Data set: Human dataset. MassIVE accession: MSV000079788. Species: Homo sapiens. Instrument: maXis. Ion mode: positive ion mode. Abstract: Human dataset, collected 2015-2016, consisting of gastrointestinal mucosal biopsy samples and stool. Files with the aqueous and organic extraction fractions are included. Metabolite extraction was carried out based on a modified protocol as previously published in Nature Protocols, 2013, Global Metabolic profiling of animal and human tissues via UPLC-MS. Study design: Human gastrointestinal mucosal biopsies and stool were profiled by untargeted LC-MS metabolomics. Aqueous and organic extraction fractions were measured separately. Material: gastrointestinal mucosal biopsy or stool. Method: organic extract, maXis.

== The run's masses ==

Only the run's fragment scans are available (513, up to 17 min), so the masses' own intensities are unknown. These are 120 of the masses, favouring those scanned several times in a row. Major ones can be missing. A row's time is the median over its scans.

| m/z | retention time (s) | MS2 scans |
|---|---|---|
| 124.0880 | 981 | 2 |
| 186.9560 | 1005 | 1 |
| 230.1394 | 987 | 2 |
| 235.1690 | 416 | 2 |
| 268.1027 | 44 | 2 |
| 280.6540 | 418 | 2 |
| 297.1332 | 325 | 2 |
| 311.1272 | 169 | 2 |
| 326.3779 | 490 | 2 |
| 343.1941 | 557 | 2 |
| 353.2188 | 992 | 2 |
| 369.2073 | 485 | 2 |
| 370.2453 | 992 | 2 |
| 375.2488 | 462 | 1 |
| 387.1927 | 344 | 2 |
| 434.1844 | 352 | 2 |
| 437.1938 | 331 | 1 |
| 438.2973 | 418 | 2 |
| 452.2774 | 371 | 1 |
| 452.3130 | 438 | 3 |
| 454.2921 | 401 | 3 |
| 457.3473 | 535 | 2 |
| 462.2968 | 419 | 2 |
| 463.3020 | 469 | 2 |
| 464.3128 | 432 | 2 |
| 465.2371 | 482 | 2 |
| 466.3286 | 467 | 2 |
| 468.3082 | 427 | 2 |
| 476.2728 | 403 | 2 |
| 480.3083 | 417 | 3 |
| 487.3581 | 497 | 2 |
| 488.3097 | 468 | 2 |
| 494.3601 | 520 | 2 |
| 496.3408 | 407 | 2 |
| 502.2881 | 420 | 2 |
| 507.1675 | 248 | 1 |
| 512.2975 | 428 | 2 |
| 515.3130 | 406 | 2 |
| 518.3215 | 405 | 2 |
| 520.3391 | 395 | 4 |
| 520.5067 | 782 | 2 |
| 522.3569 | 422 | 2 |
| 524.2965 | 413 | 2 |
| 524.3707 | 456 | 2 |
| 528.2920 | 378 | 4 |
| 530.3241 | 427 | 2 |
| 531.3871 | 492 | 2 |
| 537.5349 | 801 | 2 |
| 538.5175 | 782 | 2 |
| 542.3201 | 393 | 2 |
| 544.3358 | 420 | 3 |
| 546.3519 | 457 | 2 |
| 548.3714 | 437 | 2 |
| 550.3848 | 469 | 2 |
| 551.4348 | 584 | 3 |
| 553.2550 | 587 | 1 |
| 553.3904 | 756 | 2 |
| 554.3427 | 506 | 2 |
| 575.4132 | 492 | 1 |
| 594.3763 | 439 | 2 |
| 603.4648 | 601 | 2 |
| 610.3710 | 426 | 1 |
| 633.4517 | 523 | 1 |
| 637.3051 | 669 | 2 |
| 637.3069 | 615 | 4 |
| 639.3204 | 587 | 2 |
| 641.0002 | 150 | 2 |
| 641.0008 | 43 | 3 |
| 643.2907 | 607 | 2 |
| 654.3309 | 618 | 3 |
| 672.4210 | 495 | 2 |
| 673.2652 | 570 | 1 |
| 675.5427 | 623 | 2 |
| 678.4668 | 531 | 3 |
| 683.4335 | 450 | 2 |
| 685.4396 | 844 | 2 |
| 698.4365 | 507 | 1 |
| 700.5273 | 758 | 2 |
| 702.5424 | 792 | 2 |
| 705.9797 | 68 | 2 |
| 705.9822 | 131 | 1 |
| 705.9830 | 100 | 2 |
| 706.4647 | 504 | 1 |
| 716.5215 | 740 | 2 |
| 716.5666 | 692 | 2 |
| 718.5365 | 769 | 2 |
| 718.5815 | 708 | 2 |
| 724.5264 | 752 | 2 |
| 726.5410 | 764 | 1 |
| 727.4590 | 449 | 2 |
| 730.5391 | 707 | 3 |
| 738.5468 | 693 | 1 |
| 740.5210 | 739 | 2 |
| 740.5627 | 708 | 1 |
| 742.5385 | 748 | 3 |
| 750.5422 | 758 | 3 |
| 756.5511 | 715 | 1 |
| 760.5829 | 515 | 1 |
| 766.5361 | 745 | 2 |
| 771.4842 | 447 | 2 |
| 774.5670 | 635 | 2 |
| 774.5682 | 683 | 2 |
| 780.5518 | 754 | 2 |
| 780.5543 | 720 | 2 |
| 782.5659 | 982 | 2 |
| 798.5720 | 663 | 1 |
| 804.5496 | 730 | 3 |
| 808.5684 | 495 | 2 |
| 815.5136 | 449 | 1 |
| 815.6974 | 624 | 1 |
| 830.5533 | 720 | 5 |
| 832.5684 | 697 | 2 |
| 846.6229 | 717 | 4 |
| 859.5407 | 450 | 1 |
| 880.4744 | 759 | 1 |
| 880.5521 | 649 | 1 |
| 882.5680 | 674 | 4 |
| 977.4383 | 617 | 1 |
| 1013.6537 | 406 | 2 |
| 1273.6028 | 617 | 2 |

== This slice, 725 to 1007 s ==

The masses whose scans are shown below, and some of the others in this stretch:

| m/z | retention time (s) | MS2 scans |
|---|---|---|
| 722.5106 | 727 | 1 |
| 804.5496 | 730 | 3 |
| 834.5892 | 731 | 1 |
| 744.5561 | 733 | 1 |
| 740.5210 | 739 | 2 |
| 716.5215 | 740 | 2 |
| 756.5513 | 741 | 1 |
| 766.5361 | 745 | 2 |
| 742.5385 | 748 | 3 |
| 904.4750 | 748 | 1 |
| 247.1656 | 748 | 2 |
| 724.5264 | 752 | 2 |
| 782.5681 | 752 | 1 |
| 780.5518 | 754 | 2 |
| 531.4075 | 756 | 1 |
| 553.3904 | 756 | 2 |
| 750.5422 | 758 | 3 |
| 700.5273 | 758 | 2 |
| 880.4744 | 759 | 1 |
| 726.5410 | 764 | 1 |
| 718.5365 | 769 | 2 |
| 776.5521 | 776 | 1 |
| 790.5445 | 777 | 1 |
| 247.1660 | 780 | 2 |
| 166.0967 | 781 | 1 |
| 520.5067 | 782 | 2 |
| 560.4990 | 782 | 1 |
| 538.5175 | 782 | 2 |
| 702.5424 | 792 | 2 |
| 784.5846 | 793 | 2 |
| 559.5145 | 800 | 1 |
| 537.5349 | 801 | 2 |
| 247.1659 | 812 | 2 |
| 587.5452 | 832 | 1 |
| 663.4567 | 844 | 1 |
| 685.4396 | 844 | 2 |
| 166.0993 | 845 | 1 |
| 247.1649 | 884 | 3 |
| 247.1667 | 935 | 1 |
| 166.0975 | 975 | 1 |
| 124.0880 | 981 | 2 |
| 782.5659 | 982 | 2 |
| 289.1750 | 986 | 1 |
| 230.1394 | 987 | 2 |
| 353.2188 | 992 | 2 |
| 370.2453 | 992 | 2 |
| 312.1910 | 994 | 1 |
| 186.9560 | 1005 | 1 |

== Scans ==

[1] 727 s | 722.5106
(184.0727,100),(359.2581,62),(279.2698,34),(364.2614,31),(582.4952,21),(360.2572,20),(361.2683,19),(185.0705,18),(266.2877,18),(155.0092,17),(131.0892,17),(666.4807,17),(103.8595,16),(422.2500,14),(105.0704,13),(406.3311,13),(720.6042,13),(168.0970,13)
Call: Ion formula C41H73NO7P+; adduct and structure open. Confidence 0.98.
Peaks: 105.0704 = C8H9+; 155.0092 = C3H8O5P+; 279.2698 = C19H35O+; 359.2581 = C23H35O3+; 406.3311 = C25H44NO3+; 582.4952 = C35H69NO3P+; 666.4807 = C38H69NO6P+

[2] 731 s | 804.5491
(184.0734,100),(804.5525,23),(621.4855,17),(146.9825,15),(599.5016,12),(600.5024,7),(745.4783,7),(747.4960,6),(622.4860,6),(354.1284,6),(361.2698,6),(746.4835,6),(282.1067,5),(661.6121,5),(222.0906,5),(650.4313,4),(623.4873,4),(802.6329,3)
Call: Likely the lipid PC 38:7 (C46H78NO8P, [M+H]+). Confidence 0.88.
Peaks: 146.9825 = C4H4O4P+; 222.0906 = C15H12NO+; 361.2698 = C23H37O3+; 599.5016 = C39H67O4+; 745.4783 = C43H70O8P+; 747.4960 = C43H72O8P+; 804.5525 = C46H79NO8P+ (precursor)

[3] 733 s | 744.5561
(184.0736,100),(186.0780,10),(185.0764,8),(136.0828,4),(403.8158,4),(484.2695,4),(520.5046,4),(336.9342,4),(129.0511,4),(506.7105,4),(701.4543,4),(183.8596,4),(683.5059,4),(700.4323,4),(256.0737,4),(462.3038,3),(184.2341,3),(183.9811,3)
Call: Tentative composition C41H79NO8P+. Confidence 0.86. Likely class: Glycerophospholipids.
Peaks: 520.5046 = C34H66NO2+

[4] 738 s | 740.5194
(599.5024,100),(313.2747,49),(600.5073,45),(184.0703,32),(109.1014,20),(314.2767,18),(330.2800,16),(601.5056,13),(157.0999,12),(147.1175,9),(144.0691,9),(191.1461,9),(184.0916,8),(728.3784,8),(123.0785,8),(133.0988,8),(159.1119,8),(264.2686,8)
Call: Ion formula C41H75NO8P+; adduct and structure open. Confidence 1.00. Likely class: Glycerophospholipids.
Peaks: 109.1014 = C8H13+; 147.1175 = C11H15+; 157.0999 = C12H13+; 264.2686 = C18H34N+; 313.2747 = C19H37O3+; 330.2800 = C22H36NO+; 599.5024 = C39H67O4+

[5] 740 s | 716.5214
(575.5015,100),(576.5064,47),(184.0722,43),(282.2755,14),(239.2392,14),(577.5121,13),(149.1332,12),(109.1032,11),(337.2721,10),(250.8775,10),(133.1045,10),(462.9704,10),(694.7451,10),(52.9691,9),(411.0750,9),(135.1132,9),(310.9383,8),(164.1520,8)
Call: Ion formula C39H75NO8P+; adduct and structure open. Confidence 1.00. Likely class: Glycerophospholipids.
Peaks: 149.1332 = C11H17+; 337.2721 = C21H37O3+; 575.5015 = C37H67O4+

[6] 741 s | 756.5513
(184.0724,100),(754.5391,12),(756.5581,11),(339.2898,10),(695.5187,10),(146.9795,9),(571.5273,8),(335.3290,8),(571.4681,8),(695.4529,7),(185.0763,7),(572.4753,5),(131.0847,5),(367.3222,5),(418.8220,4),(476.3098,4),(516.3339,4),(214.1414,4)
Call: C42H79NO8P+; most likely C42H78NO8P as [M+H]+. No structure assigned. Confidence 0.99.
Peaks: 131.0847 = C10H11+; 214.1414 = C11H20NO3+; 335.3290 = C23H43O+; 339.2898 = C21H39O3+; 476.3098 = C24H47NO6P+; 571.4681 = C37H63O4+; 571.5273 = C35H71O5+; 572.4753 = C33H67NO4P+; 756.5581 = C42H79NO8P+ (precursor)

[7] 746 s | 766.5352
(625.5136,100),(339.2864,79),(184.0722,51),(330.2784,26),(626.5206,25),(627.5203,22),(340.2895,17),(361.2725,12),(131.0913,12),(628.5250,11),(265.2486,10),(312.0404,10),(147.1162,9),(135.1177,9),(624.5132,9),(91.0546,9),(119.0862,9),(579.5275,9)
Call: Ion formula C43H77NO8P+; adduct and structure open. Confidence 0.99. Likely class: Glycerophospholipids.
Peaks: 91.0546 = C7H7+; 119.0862 = C9H11+; 135.1177 = C10H15+; 147.1162 = C11H15+; 330.2784 = C22H36NO+; 339.2864 = C21H39O3+; 361.2725 = C23H37O3+; 626.5206 = C37H73NO4P+

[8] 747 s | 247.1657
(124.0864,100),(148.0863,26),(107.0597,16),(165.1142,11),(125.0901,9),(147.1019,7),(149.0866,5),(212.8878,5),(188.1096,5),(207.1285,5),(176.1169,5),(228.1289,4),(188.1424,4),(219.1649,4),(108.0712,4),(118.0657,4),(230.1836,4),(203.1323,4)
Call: Possibly a dimer of the ion at 124.0864. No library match. No confident formula.

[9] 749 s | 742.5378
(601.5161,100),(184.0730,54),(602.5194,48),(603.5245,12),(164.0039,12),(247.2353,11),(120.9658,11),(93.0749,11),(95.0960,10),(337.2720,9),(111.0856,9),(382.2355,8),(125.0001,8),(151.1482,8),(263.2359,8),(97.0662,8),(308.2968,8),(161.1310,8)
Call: Ion formula C41H77NO8P+; adduct and structure open. Confidence 0.99. Likely class: Glycerophospholipids.
Peaks: 125.0001 = C2H6O4P+; 151.1482 = C11H19+; 161.1310 = C12H17+; 263.2359 = C18H31O+; 337.2720 = C21H37O3+; 601.5161 = C39H69O4+

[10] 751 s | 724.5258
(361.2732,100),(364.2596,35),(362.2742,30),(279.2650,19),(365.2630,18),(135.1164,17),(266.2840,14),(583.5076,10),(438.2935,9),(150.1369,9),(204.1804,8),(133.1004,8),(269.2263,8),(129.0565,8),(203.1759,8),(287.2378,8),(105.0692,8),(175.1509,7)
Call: Ion formula C41H75NO7P+; adduct and structure open. Confidence 1.00. Likely class: Glycerophospholipids.
Peaks: 105.0692 = C8H9+; 133.1004 = C10H13+; 135.1164 = C10H15+; 266.2840 = C18H36N+; 269.2263 = C20H29+; 287.2378 = C20H31O+; 361.2732 = C23H37O3+; 438.2935 = C21H45NO6P+; 583.5076 = C39H67O3+

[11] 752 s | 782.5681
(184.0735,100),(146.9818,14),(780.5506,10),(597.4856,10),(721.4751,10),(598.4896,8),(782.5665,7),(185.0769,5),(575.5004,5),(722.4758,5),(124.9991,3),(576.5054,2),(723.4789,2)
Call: Tentative composition C44H81NO8P+. Confidence 0.70.
Peaks: 575.5004 = C37H67O4+; 598.4896 = C35H69NO4P+; 782.5665 = C44H81NO8P+ (precursor)

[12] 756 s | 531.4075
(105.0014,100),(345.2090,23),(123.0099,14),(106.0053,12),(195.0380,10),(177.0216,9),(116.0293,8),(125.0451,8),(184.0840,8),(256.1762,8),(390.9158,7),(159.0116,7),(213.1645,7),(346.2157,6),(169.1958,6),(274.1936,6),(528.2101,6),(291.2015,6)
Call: [M+H]+ of C30H58O5S; probably CCCCCCCCCCCCOC(=O)CCSCCC(=O)OCCCCCCC(O)CCCCC or a near isomer. Confidence 0.84. Likely class: Carboxylic acids and derivatives.
Peaks: 105.0014 = C3H5O2S+; 123.0099 = C3H7O3S+; 125.0451 = C3H9O5+; 159.0116 = C6H7O3S+; 169.1958 = C12H25+; 177.0216 = C6H9O4S+; 213.1645 = C16H21+; 345.2090 = C18H33O4S+

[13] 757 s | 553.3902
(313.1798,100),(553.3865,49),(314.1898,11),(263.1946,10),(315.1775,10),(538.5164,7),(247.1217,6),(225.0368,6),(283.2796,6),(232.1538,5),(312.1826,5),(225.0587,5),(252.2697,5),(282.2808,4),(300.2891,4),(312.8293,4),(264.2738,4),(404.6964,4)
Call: Comes out with scan 12, and the two masses fit one molecule, C30H58O5S, as [M+H]+ there and [M+Na]+ here. The ion is then C30H58NaO5S+.
Ranked candidates for C30H58O5S [M+Na]+: Didodecyl 3,3'-sulphinylbispropionate, CCCCCCCCCCCCOC(=O)CC[S+]([O-])CCC(=O)OCCCCCCCCCCCC (0.24); not listed (0.76)

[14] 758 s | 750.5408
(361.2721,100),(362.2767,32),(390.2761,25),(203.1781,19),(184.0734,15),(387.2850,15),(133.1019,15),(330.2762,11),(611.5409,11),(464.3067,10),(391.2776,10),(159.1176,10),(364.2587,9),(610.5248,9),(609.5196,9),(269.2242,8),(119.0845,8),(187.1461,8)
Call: Ion formula C43H77NO7P+; adduct and structure open. Confidence 1.00. Likely class: Glycerophospholipids.
Peaks: 119.0845 = C9H11+; 133.1019 = C10H13+; 159.1176 = C12H15+; 187.1461 = C14H19+; 203.1781 = C15H23+; 269.2242 = C20H29+; 330.2762 = C22H36NO+; 361.2721 = C23H37O3+; 364.2587 = C18H39NO4P+; 387.2850 = C25H39O3+; 611.5409 = C41H71O3+

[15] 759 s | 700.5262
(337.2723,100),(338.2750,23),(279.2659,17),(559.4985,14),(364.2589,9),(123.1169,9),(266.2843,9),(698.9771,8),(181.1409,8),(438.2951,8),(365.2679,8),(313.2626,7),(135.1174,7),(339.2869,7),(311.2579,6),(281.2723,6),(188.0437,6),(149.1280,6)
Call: Ion formula C39H75NO7P+; adduct and structure open. Confidence 0.98. Likely class: Glycerophospholipids.
Peaks: 123.1169 = C9H15+; 135.1174 = C10H15+; 266.2843 = C18H36N+; 279.2659 = C19H35O+; 311.2579 = C19H35O3+; 337.2723 = C21H37O3+; 339.2869 = C21H39O3+; 364.2589 = C18H39NO4P+; 365.2679 = C22H37O4+; 438.2951 = C21H45NO6P+

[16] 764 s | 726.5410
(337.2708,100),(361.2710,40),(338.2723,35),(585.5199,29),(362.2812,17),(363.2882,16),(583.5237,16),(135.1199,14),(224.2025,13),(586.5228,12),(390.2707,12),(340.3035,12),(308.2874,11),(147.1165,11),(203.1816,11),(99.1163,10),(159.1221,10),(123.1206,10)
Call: Tentative composition C41H77NO7P+. Confidence 0.89. Likely class: Glycerophospholipids.
Peaks: 99.1163 = C7H15+; 147.1165 = C11H15+; 337.2708 = C21H37O3+; 361.2710 = C23H37O3+; 363.2882 = C23H39O3+; 585.5199 = C39H69O3+

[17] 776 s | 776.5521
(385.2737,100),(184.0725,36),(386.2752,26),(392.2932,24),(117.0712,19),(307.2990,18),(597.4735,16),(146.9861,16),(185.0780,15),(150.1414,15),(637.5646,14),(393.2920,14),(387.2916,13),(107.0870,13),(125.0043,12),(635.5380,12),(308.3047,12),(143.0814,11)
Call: Tentative composition C45H79NO7P+. Confidence 0.76. Likely class: Glycerophospholipids.
Peaks: 307.2990 = C21H39O+; 385.2737 = C25H37O3+; 635.5380 = C43H71O3+

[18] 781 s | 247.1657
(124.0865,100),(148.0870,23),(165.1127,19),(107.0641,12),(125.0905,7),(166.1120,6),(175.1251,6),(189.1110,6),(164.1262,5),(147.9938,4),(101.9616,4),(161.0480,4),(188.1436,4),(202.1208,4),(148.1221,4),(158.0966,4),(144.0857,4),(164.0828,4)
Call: Tentative composition C12H19N6+. This spectrum alone may not be enough to confirm it. Confidence 0.62.
Peaks: 124.0865 = C6H10N3+; 148.0870 = C8H10N3+; 165.1127 = C8H13N4+

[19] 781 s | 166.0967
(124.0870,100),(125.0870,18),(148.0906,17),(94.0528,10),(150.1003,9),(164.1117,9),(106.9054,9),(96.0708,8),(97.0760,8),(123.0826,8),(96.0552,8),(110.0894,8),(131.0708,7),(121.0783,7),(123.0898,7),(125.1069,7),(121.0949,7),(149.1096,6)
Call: Tentative composition C8H12N3O+. Confidence 0.52.
Peaks: 96.0552 = C4H6N3+; 97.0760 = C5H9N2+; 124.0870 = C6H10N3+

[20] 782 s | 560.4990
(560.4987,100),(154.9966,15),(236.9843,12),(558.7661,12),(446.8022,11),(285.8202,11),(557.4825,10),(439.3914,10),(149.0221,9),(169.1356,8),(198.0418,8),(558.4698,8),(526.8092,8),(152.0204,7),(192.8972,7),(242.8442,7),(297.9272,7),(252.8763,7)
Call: Ion formula C34H67NNaO3+; adduct and structure open. This ion alone may not settle the call.

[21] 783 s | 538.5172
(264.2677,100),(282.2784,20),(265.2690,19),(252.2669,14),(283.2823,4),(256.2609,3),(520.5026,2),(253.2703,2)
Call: The fragments point to ceramide: Cer 18:1;O2/16:0, C34H67NO3, [M+H]+.
Peaks: 252.2669 = C17H34N+; 264.2677 = C18H34N+; 282.2784 = C18H36NO+

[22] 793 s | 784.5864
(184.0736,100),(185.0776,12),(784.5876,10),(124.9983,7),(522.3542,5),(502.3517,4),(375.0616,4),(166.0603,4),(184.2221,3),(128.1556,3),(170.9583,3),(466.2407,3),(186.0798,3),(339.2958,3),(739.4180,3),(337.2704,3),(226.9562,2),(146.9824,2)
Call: Likely the lipid PC 36:3 (C44H82NO8P, [M+H]+). Confidence 0.76.
Peaks: 124.9983 = C2H6O4P+; 502.3517 = C23H53NO8P+; 522.3542 = C26H53NO7P+; 784.5876 = C44H83NO8P+ (precursor)

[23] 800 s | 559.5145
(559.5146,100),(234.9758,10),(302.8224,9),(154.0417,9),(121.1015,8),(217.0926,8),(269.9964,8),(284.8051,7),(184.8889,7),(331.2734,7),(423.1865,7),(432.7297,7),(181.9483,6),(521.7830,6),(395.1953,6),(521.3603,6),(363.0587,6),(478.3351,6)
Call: Ion formula C34H68N2NaO2+; adduct and structure open. This ion alone may not settle the call.

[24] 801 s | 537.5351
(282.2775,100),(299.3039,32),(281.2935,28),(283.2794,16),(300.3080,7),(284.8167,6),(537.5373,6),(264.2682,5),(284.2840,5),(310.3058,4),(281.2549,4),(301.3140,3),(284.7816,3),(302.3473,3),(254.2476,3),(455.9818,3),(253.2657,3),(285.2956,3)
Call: Tentatively N-[2-(hexadecanoylamino)ethyl]hexadecanamide, CCCCCCCCCCCCCCCC(=O)NCCNC(=O)CCCCCCCCCCCCCCC or a related isomer (C34H68N2O2, [M+H]+). A better scan would help confirm this. Confidence 0.53.
Peaks: 264.2682 = C18H34N+; 281.2935 = C18H37N2+; 282.2775 = C18H36NO+; 299.3039 = C18H39N2O+; 537.5373 = C34H69N2O2+ (precursor)

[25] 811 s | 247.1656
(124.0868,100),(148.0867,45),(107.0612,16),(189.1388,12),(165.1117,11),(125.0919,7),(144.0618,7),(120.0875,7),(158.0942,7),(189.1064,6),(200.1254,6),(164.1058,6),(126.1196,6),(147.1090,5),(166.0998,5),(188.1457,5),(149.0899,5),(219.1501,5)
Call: Tentative composition C12H19N6+. Confidence 0.74.
Peaks: 107.0612 = C6H7N2+; 124.0868 = C6H10N3+; 148.0867 = C8H10N3+; 165.1117 = C8H13N4+

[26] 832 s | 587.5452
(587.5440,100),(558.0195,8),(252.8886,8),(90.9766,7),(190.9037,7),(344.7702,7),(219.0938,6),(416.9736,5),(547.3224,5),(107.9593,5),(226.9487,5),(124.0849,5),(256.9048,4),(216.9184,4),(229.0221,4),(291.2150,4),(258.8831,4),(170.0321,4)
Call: Tentative composition C36H72N2NaO2+. This ion alone may not settle the call.

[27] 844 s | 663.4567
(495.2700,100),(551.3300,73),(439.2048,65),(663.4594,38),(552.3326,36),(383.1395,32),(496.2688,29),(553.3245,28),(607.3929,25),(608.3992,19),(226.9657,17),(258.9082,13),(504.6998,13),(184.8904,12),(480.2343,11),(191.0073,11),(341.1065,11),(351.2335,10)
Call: Likely Tris(2,4-di-tert-butylphenyl)phosphate, CC(C)(C)c1ccc(OP(=O)(Oc2ccc(C(C)(C)C)cc2C(C)(C)C)Oc2ccc(C(C)(C)C)cc2C(C)(C)C)c(C(C)(C)C)c1 (C42H63O4P, [M+H]+). Confidence 0.78. Likely class: Organic phosphoric acids and derivatives.
Peaks: 383.1395 = C22H24O4P+; 439.2048 = C26H32O4P+; 551.3300 = C34H48O4P+; 607.3929 = C38H56O4P+; 663.4594 = C42H64O4P+ (precursor)
Ranked candidates for C42H63O4P [M+H]+: Tris(2,4-di-tert-butylphenyl)phosphate, CC(C)(C)c1ccc(OP(=O)(Oc2ccc(C(C)(C)C)cc2C(C)(C)C)Oc2ccc(C(C)(C)C)cc2C(C)(C)C)c(C(C)(C)C)c1 (0.78); not listed (0.22)

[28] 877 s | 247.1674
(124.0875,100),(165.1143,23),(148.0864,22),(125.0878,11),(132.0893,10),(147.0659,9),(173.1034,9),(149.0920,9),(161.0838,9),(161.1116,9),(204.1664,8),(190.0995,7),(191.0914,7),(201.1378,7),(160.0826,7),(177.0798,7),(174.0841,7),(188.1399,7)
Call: Tentative composition C16H23O2+. Confidence 0.55.

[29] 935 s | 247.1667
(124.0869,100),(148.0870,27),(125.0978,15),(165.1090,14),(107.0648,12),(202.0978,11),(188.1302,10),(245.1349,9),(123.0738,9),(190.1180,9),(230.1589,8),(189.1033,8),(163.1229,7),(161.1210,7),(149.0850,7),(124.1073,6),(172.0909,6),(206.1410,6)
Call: Tentative composition C12H19N6+. This spectrum alone may not be enough to confirm it. Confidence 0.75.
Peaks: 124.0869 = C6H10N3+; 148.0870 = C8H10N3+; 163.1229 = C10H15N2+; 206.1410 = C10H16N5+

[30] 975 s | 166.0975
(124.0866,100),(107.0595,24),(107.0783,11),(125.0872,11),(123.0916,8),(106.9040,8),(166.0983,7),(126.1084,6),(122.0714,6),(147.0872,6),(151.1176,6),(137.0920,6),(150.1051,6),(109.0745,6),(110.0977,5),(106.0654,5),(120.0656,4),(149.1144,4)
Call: C8H12N3O+; most likely C8H11N3O as [M+H]+. No structure assigned. A better scan would help confirm this. Confidence 0.84.
Peaks: 106.0654 = C7H8N+; 107.0595 = C6H7N2+; 109.0745 = C6H9N2+; 122.0714 = C6H8N3+; 123.0916 = C7H11N2+; 124.0866 = C6H10N3+; 166.0983 = C8H12N3O+ (precursor)

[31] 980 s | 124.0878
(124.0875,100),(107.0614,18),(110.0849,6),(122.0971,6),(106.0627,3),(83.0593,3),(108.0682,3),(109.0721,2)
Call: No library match. No confident formula. Neutral losses: NH3 to 107.0614.

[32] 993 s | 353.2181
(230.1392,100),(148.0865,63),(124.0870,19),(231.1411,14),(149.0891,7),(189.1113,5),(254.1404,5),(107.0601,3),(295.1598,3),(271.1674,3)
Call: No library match. Ranked ion formulas (unconfirmed): C17H29N4O4+, score 0.12.

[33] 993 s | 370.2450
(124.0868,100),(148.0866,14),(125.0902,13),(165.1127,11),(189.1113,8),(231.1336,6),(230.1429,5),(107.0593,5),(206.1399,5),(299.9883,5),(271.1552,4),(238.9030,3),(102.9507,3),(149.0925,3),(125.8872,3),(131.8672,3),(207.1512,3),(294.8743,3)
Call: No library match. No confident formula.

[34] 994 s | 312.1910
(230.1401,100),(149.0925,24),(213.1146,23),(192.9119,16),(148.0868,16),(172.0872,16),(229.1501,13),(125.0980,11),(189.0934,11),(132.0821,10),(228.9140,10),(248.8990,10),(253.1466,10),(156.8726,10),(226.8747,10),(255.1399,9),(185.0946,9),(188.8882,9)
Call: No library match. Ranked ion formulas (unconfirmed): C15H26N3O4+, score 0.08.

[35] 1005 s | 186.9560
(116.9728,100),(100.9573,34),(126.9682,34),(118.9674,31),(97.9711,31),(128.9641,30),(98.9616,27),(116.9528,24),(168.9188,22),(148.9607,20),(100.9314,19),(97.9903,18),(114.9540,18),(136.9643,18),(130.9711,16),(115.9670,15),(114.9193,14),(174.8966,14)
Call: Likely inorganic or metal-containing ion. A better scan would help confirm this. Confidence 0.77.

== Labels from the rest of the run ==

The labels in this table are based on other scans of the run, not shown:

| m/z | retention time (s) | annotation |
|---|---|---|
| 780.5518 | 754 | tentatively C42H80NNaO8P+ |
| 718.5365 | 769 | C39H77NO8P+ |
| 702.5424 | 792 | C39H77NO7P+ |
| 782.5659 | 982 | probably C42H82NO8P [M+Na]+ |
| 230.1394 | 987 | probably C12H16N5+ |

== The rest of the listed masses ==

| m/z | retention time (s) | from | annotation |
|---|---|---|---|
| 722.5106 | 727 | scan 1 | C41H73NO7P+ |
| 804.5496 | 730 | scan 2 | likely PC 38:7, C46H78NO8P [M+H]+ |
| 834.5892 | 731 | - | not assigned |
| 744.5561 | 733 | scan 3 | tentatively C41H79NO8P+ |
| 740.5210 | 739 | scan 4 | C41H75NO8P+ |
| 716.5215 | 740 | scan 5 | C39H75NO8P+ |
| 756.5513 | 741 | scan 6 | probably C42H78NO8P [M+H]+ |
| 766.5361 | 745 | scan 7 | C43H77NO8P+ |
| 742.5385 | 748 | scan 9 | C41H77NO8P+ |
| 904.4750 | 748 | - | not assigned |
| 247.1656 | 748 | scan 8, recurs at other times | not assigned (perhaps background, or a peak's tail) |
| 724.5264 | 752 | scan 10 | C41H75NO7P+ |
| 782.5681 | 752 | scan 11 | tentatively C44H81NO8P+ |
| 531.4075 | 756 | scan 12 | likely CCCCCCCCCCCCOC(=O)CCSCCC(=O)OCCCCCCC(O)CCCCC or an isomer, C30H58O5S [M+H]+, usually a lab contaminant |
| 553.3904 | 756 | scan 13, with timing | probably [M+Na]+ of the molecule that gives 531.4075 (likely CCCCCCCCCCCCOC(=O)CCSCCC(=O)OCCCCCCC(O)CCCCC or an isomer), usually a lab contaminant |
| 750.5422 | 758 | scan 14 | C43H77NO7P+ |
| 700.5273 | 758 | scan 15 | C39H75NO7P+ |
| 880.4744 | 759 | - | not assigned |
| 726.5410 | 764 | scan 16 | tentatively C41H77NO7P+ |
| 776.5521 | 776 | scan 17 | tentatively C45H79NO7P+ |
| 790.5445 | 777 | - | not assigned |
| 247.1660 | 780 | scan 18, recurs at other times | tentatively C12H19N6+ (perhaps background, or a peak's tail) |
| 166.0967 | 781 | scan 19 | tentatively C8H12N3O+ |
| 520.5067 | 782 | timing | probably [M+H-H2O]+ of the molecule that gives 538.5175 (Cer 18:1;O2/16:0) |
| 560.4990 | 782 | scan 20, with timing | probably [M+Na]+ of the molecule that gives 538.5175 (Cer 18:1;O2/16:0) |
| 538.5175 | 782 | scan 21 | Cer 18:1;O2/16:0, C34H67NO3 [M+H]+ |
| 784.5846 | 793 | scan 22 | likely PC 36:3, C44H82NO8P [M+H]+ |
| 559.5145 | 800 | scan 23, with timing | probably [M+Na]+ of the molecule that gives 537.5349 (tentatively N-[2-(hexadecanoylamino)ethyl]hexadecanamide or an isomer), usually a lab contaminant |
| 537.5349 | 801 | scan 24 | tentatively N-[2-(hexadecanoylamino)ethyl]hexadecanamide or an isomer, C34H68N2O2 [M+H]+, usually a lab contaminant |
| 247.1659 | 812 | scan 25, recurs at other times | tentatively C12H19N6+ (perhaps background, or a peak's tail) |
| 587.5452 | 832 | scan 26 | tentatively C36H72N2NaO2+ |
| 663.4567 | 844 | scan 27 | likely Tris(2,4-di-tert-butylphenyl)phosphate, C42H63O4P [M+H]+, usually a lab contaminant |
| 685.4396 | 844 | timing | probably [M+Na]+ of the molecule that gives 663.4567 (likely Tris(2,4-di-tert-butylphenyl)phosphate), usually a lab contaminant |
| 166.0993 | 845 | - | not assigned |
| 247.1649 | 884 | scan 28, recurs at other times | tentatively C16H23O2+ (perhaps background, or a peak's tail) |
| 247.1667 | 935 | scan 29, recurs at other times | tentatively C12H19N6+ (perhaps background, or a peak's tail) |
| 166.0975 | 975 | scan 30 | probably C8H11N3O [M+H]+ |
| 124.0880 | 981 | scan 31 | not assigned |
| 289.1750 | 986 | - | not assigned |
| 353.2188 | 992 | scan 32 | not assigned |
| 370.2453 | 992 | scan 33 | not assigned |
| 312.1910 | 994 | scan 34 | not assigned |
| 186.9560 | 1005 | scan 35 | probably an inorganic or metal-containing ion |

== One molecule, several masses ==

- At 756 s, 2 masses probably come from one molecule, likely CCCCCCCCCCCCOC(=O)CCSCCC(=O)OCCCCCCC(O)CCCCC or an isomer (C30H58O5S), usually a lab contaminant: 531.4075 [M+H]+ and 553.3904 [M+Na]+.
- At 782 s, 3 masses probably come from one molecule, Cer 18:1;O2/16:0 (C34H67NO3): 538.5175 [M+H]+, 560.4990 [M+Na]+ and 520.5067 [M+H-H2O]+.
- At 801 s, 2 masses probably come from one molecule, tentatively N-[2-(hexadecanoylamino)ethyl]hexadecanamide or an isomer (C34H68N2O2), usually a lab contaminant: 537.5349 [M+H]+ and 559.5145 [M+Na]+.
- At 844 s, 2 masses probably come from one molecule, likely Tris(2,4-di-tert-butylphenyl)phosphate (C42H63O4P), usually a lab contaminant: 663.4567 [M+H]+ and 685.4396 [M+Na]+.